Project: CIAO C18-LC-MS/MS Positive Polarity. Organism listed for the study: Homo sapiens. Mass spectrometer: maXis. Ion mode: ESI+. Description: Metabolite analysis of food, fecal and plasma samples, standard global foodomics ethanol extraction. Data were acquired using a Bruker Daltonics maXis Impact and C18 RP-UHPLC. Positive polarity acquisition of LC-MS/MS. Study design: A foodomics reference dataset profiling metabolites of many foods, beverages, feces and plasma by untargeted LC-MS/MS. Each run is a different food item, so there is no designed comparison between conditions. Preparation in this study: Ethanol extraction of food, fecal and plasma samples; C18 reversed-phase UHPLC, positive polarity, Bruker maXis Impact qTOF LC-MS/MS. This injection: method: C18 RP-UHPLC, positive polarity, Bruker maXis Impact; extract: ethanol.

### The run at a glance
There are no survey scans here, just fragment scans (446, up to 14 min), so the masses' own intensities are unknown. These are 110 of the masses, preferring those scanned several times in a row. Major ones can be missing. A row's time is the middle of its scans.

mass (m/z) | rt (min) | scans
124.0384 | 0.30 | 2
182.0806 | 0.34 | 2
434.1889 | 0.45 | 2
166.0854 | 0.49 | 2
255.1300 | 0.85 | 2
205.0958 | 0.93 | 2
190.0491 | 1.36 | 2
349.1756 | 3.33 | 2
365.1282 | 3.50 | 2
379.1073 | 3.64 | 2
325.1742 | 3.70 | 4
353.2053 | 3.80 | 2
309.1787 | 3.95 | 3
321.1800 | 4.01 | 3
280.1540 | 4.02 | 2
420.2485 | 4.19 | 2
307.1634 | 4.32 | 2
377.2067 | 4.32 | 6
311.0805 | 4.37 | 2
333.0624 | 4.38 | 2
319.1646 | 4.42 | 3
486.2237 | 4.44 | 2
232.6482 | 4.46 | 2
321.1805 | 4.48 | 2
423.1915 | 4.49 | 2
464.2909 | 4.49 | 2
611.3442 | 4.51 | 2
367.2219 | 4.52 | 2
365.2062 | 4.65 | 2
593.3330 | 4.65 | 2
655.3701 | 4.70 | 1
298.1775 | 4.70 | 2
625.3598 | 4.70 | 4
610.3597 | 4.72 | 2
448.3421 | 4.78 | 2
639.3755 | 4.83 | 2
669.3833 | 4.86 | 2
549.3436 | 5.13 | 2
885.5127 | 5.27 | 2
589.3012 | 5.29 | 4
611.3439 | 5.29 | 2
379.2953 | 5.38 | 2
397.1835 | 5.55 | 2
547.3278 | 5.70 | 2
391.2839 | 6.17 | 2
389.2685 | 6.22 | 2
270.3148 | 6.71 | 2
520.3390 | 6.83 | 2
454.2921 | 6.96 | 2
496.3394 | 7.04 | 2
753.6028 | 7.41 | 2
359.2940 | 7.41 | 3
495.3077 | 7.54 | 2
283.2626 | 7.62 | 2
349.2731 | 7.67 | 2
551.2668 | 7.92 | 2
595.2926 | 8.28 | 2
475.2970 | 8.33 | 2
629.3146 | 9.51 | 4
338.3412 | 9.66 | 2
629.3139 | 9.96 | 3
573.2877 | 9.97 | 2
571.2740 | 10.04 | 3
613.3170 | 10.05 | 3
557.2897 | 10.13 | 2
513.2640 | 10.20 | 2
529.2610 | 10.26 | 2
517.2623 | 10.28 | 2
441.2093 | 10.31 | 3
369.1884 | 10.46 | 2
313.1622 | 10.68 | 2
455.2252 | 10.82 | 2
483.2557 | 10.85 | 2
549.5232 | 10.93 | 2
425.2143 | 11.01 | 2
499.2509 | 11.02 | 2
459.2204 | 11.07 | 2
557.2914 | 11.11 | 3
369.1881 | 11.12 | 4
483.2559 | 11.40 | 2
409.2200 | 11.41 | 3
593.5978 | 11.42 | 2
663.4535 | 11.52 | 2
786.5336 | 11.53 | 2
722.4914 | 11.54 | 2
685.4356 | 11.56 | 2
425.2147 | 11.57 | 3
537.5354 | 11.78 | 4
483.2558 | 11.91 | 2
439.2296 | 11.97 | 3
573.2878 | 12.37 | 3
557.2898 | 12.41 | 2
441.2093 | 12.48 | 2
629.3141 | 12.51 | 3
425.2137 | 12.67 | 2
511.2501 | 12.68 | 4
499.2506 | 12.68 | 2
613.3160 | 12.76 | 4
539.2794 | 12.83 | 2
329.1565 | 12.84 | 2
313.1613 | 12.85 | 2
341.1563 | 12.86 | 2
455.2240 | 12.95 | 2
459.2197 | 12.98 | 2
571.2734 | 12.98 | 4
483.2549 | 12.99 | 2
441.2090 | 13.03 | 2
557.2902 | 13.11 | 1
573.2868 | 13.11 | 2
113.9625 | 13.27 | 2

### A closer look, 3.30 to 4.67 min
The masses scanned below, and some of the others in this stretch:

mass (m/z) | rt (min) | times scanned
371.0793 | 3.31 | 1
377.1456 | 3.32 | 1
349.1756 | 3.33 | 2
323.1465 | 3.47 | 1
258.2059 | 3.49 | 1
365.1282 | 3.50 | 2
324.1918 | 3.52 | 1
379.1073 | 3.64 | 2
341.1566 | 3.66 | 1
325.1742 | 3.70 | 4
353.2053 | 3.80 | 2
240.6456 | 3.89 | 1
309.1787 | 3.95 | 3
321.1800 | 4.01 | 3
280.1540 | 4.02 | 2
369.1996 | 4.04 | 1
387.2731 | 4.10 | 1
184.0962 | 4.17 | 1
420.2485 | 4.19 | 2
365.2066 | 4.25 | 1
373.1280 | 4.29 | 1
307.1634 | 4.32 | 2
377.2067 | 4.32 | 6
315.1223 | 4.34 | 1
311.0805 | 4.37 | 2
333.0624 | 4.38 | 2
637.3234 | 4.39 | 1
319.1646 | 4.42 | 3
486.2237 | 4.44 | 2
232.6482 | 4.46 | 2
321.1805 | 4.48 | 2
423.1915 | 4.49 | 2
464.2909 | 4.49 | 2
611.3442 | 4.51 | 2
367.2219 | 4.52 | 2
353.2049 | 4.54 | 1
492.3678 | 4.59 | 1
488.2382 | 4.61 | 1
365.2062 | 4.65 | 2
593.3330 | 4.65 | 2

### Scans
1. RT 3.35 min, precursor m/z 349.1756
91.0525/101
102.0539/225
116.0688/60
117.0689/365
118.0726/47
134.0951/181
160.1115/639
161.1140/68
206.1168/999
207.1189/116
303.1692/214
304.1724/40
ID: Neutral formula C18H24N2O5 ([M+H]+); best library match Enalaprilat, SMILES CC(NC(CCc1ccccc1)C(=O)O)C(=O)N1CCCC1C(=O)O. Ambiguous: CC(NC(CCc1ccccc1)C(=O)O)C(=O)C1CCCN1C(=O)O fits too.

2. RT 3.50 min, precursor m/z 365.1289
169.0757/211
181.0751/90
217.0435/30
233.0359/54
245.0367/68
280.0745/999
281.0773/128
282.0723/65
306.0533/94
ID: [M+H]+ of Hydroxytorasemide (C16H20N4O4S); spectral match. CC(C)NC(=O)NS(=O)(=O)c1cnccc1Nc1cccc(CO)c1

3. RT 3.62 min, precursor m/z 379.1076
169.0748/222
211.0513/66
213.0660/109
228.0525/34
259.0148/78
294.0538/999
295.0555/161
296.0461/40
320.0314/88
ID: Assigned product ions: 320.0314 C13H10N3O5S+, 259.0148 C12H7N2O3S+, 211.0513 C9H11N2O2S+. Torasemidecarboxylic acid, C16H18N4O5S, [M+H]+, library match (level 2). SMILES CC(C)NC(=O)NS(=O)(=O)c1cnccc1Nc1cccc(C(=O)O)c1 Stereochemistry is not determined.

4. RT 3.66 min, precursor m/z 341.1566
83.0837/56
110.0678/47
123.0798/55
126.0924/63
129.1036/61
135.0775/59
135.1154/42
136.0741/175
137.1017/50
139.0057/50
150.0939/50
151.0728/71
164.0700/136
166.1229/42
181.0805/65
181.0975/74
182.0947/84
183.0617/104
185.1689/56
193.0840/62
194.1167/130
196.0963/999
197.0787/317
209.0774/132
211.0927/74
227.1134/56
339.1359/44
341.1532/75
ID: Best ion formula, uncertain: C15H26NaO7+. This spectrum alone may not be enough to confirm it. Much of the strong signal is not assigned to this ion.

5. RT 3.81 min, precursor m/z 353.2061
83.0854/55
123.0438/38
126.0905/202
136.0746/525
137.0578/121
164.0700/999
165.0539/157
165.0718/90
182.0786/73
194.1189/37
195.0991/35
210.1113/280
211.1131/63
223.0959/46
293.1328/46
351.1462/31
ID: Fragments with one fitting formula: 136.0746 C8H10NO+, 126.0905 C7H12NO+, 83.0854 C6H11+. Commonly read as 136.0746 (tyrosine immonium), though other structures fit. Tentative formulas, best first: C18H29N2O5+ 0.41.

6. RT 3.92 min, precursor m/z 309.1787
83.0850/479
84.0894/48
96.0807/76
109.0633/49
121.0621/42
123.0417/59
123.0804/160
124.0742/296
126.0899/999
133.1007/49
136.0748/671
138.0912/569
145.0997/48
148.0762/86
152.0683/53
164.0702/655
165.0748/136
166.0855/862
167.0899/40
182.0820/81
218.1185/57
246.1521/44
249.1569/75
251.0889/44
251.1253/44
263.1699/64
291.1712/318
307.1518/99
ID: Fragments with one fitting formula: 166.0855 C9H12NO2+, 136.0748 C8H10NO+, 96.0807 C6H10N+, 83.0850 C6H11+. Commonly read as 136.0748 (tyrosine immonium), though other structures fit.

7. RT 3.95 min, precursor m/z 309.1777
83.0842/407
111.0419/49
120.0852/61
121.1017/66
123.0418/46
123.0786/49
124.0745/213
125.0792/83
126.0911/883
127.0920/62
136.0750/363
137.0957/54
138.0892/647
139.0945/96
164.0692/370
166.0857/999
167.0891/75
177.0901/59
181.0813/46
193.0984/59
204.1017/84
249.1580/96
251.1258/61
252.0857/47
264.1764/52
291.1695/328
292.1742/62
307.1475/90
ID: Fragments with one fitting formula: 137.0957 C9H13O+, 126.0911 C7H12NO+, 83.0842 C6H11+.

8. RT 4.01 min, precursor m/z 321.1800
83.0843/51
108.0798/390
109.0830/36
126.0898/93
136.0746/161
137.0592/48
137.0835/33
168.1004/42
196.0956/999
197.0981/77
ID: Best ion formula, uncertain: C17H25N2O4+. This scan alone may not settle the call. Confidence 0.79.

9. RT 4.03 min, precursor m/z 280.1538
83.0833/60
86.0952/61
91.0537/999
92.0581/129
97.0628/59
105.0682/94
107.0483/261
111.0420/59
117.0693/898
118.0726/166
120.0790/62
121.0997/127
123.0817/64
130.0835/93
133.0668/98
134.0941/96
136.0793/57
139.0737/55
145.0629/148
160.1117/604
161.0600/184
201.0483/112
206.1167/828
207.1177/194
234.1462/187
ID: The ion is C15H22NO4+. Confidence 1.00. Likely class: Carboxylic acids and derivatives.

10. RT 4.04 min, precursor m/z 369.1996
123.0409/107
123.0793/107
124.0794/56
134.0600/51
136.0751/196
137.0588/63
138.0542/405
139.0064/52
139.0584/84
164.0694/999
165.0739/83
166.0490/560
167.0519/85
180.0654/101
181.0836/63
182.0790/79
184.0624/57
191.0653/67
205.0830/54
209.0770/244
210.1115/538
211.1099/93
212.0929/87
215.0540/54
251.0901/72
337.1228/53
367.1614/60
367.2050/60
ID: Fragments with one fitting formula: 138.0542 C7H8NO2+, 136.0751 C8H10NO+. Commonly read as 136.0751 (tyrosine immonium), though other structures fit.

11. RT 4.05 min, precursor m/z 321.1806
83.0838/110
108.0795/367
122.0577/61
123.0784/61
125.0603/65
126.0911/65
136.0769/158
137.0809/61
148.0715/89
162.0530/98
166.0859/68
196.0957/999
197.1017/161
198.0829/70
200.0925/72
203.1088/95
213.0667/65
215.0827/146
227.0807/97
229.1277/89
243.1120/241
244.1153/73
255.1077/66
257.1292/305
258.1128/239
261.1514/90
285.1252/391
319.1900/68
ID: Ion C17H25N2O4+, likely [M+H]+ of C17H24N2O4; structure open. This scan alone may not settle the call. Confidence 0.75.

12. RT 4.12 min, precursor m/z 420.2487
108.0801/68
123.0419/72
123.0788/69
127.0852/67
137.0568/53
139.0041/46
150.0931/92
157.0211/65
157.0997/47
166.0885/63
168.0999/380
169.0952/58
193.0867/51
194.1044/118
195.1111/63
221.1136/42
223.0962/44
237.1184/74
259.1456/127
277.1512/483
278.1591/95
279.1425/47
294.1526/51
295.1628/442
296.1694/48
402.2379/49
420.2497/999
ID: Fragments with one fitting formula: 157.0997 C12H13+, 108.0801 C7H10N+.

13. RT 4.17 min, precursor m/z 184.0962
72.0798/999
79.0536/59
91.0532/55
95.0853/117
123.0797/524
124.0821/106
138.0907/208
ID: Ion C9H14NO3+, likely [M+H]+ of C9H13NO3; structure open. Confidence 0.94.

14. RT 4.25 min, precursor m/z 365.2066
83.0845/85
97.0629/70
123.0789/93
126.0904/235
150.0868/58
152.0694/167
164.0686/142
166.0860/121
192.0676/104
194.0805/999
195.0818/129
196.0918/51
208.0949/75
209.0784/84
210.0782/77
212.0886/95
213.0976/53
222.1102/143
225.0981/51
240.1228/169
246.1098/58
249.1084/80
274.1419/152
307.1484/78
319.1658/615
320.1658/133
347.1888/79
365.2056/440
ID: Neutral losses: C3H9NO2 to 274.1419. Fragments with one fitting formula: 152.0694 C8H10NO2+, 126.0904 C7H12NO+, 83.0845 C6H11+.

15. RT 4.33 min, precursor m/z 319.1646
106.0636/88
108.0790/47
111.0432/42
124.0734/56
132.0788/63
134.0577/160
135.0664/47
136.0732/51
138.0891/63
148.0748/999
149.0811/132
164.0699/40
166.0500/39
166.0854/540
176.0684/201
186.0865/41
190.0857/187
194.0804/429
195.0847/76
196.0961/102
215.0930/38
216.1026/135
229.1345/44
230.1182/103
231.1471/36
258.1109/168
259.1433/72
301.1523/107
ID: Neutral losses: H2O to 301.1523. Ion C17H23N2O4+, likely [M+H]+ of C17H22N2O4; structure open. Confidence 0.84.

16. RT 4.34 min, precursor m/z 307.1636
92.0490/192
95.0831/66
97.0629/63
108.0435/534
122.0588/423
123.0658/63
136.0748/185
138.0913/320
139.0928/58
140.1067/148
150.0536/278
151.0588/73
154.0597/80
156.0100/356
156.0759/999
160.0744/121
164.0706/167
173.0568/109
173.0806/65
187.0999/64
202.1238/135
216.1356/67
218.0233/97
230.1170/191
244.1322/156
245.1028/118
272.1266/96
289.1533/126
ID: Ion C16H23N2O4+, likely [M+H]+ of C16H22N2O4; structure open. This scan alone may not settle the call. Confidence 0.81.

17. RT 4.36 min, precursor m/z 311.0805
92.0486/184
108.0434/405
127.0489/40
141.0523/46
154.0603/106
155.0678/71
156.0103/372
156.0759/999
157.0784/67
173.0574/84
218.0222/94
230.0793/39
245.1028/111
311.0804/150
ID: [M+H]+ of C12H14N4O4S, probably Sulfadimethoxine, COc1cc(NS(=O)(=O)c2ccc(N)cc2)nc(OC)n1. Confidence 0.79. Likely class: Benzene and substituted derivatives.
Structure candidates for C12H14N4O4S [M+H]+, most likely first: Sulfadimethoxine, COc1cc(NS(=O)(=O)c2ccc(N)cc2)nc(OC)n1: 79% | sulphamoprine, COc1cc(OC)nc(NS(=O)(=O)c2ccc(N)cc2)n1: 9% | Sulfadoxine, COc1ncnc(NS(=O)(=O)c2ccc(N)cc2)c1OC: 5% | something else: 7%

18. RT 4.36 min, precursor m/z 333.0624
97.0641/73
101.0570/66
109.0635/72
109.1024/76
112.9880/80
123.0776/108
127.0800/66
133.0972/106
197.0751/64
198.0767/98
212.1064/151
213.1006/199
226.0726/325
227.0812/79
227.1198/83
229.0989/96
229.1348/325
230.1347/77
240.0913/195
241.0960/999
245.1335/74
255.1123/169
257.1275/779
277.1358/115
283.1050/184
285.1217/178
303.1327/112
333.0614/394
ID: Elutes with scan 17, and the two masses fit one molecule, C12H14N4O4S, as [M+H]+ there and [M+Na]+ here. The ion is then C12H14N4NaO4S+.

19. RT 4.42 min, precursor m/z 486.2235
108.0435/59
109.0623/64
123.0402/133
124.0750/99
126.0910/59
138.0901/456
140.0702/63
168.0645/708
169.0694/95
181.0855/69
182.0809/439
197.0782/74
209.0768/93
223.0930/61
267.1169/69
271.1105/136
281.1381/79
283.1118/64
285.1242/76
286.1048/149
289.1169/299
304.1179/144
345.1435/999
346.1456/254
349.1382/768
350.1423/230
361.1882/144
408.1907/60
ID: Fragments with one fitting formula: 168.0645 C8H10NO3+, 140.0702 C7H10NO2+, 126.0910 C7H12NO+, 124.0750 C7H10NO+, 108.0435 C6H6NO+.

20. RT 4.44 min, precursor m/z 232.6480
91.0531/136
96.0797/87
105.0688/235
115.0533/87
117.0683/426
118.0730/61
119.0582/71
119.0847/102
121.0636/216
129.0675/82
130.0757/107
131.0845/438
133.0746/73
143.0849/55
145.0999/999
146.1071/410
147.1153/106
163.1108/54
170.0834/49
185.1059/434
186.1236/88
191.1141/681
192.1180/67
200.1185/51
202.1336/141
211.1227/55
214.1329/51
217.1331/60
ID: Not annotated.

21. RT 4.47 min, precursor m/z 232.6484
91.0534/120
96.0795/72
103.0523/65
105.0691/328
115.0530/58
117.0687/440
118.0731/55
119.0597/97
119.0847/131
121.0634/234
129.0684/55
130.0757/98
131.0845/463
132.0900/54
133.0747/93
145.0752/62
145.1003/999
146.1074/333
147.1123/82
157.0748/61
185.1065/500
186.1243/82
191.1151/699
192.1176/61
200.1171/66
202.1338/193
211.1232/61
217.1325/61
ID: No confident match or formula.

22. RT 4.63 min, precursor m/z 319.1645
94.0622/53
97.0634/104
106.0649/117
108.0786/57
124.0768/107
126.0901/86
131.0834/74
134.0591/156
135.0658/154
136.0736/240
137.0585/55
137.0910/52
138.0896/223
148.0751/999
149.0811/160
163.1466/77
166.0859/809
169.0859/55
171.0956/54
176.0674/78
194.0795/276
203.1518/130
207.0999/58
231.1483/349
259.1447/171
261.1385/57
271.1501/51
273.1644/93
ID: Ion C17H23N2O4+, likely [M+H]+ of C17H22N2O4; structure open. Confidence 0.83.

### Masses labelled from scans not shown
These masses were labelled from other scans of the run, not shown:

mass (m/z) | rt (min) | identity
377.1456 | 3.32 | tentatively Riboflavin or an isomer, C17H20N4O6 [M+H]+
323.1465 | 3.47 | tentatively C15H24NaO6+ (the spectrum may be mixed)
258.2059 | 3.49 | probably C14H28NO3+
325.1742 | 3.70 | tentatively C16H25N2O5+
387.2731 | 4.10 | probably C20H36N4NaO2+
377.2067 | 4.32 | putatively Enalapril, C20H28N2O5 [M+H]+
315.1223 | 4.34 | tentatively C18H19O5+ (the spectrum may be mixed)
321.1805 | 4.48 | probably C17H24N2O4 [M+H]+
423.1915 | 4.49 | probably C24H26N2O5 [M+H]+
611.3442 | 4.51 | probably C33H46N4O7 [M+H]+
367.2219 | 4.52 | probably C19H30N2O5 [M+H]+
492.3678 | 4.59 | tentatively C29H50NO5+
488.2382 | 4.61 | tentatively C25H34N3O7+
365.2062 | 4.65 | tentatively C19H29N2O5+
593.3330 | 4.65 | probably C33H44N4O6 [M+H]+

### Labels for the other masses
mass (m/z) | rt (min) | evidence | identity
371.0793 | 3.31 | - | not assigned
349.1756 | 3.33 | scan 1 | putatively Enalaprilat or an isomer, C18H24N2O5 [M+H]+
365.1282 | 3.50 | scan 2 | putatively Hydroxytorasemide, C16H20N4O4S [M+H]+
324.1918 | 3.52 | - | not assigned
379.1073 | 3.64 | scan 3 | putatively Torasemidecarboxylic acid, C16H18N4O5S [M+H]+
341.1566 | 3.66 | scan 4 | tentatively C15H26NaO7+ (the spectrum may be mixed)
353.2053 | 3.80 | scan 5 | not assigned
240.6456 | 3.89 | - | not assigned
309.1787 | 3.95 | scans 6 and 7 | not assigned
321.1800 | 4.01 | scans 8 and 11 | probably C17H24N2O4 [M+H]+
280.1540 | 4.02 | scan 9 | C15H22NO4+
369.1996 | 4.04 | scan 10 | not assigned
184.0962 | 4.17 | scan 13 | probably C9H13NO3 [M+H]+
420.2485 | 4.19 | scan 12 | not assigned
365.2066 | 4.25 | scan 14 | not assigned
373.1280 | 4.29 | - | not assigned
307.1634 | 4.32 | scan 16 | probably C16H22N2O4 [M+H]+
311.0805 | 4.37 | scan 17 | likely Sulfadimethoxine, C12H14N4O4S [M+H]+, often an added standard
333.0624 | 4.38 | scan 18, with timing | probably [M+Na]+ of the molecule that gives 311.0805 (likely Sulfadimethoxine), often an added standard
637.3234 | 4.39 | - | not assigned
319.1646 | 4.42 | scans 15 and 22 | probably C17H22N2O4 [M+H]+
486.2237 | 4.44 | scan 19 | not assigned
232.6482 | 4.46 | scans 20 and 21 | not assigned
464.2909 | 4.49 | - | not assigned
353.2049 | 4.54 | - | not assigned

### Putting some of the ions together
- At 4.37 min, 2 masses probably come from one molecule, likely Sulfadimethoxine (C12H14N4O4S), often an added standard: 311.0805 [M+H]+ and 333.0624 [M+Na]+.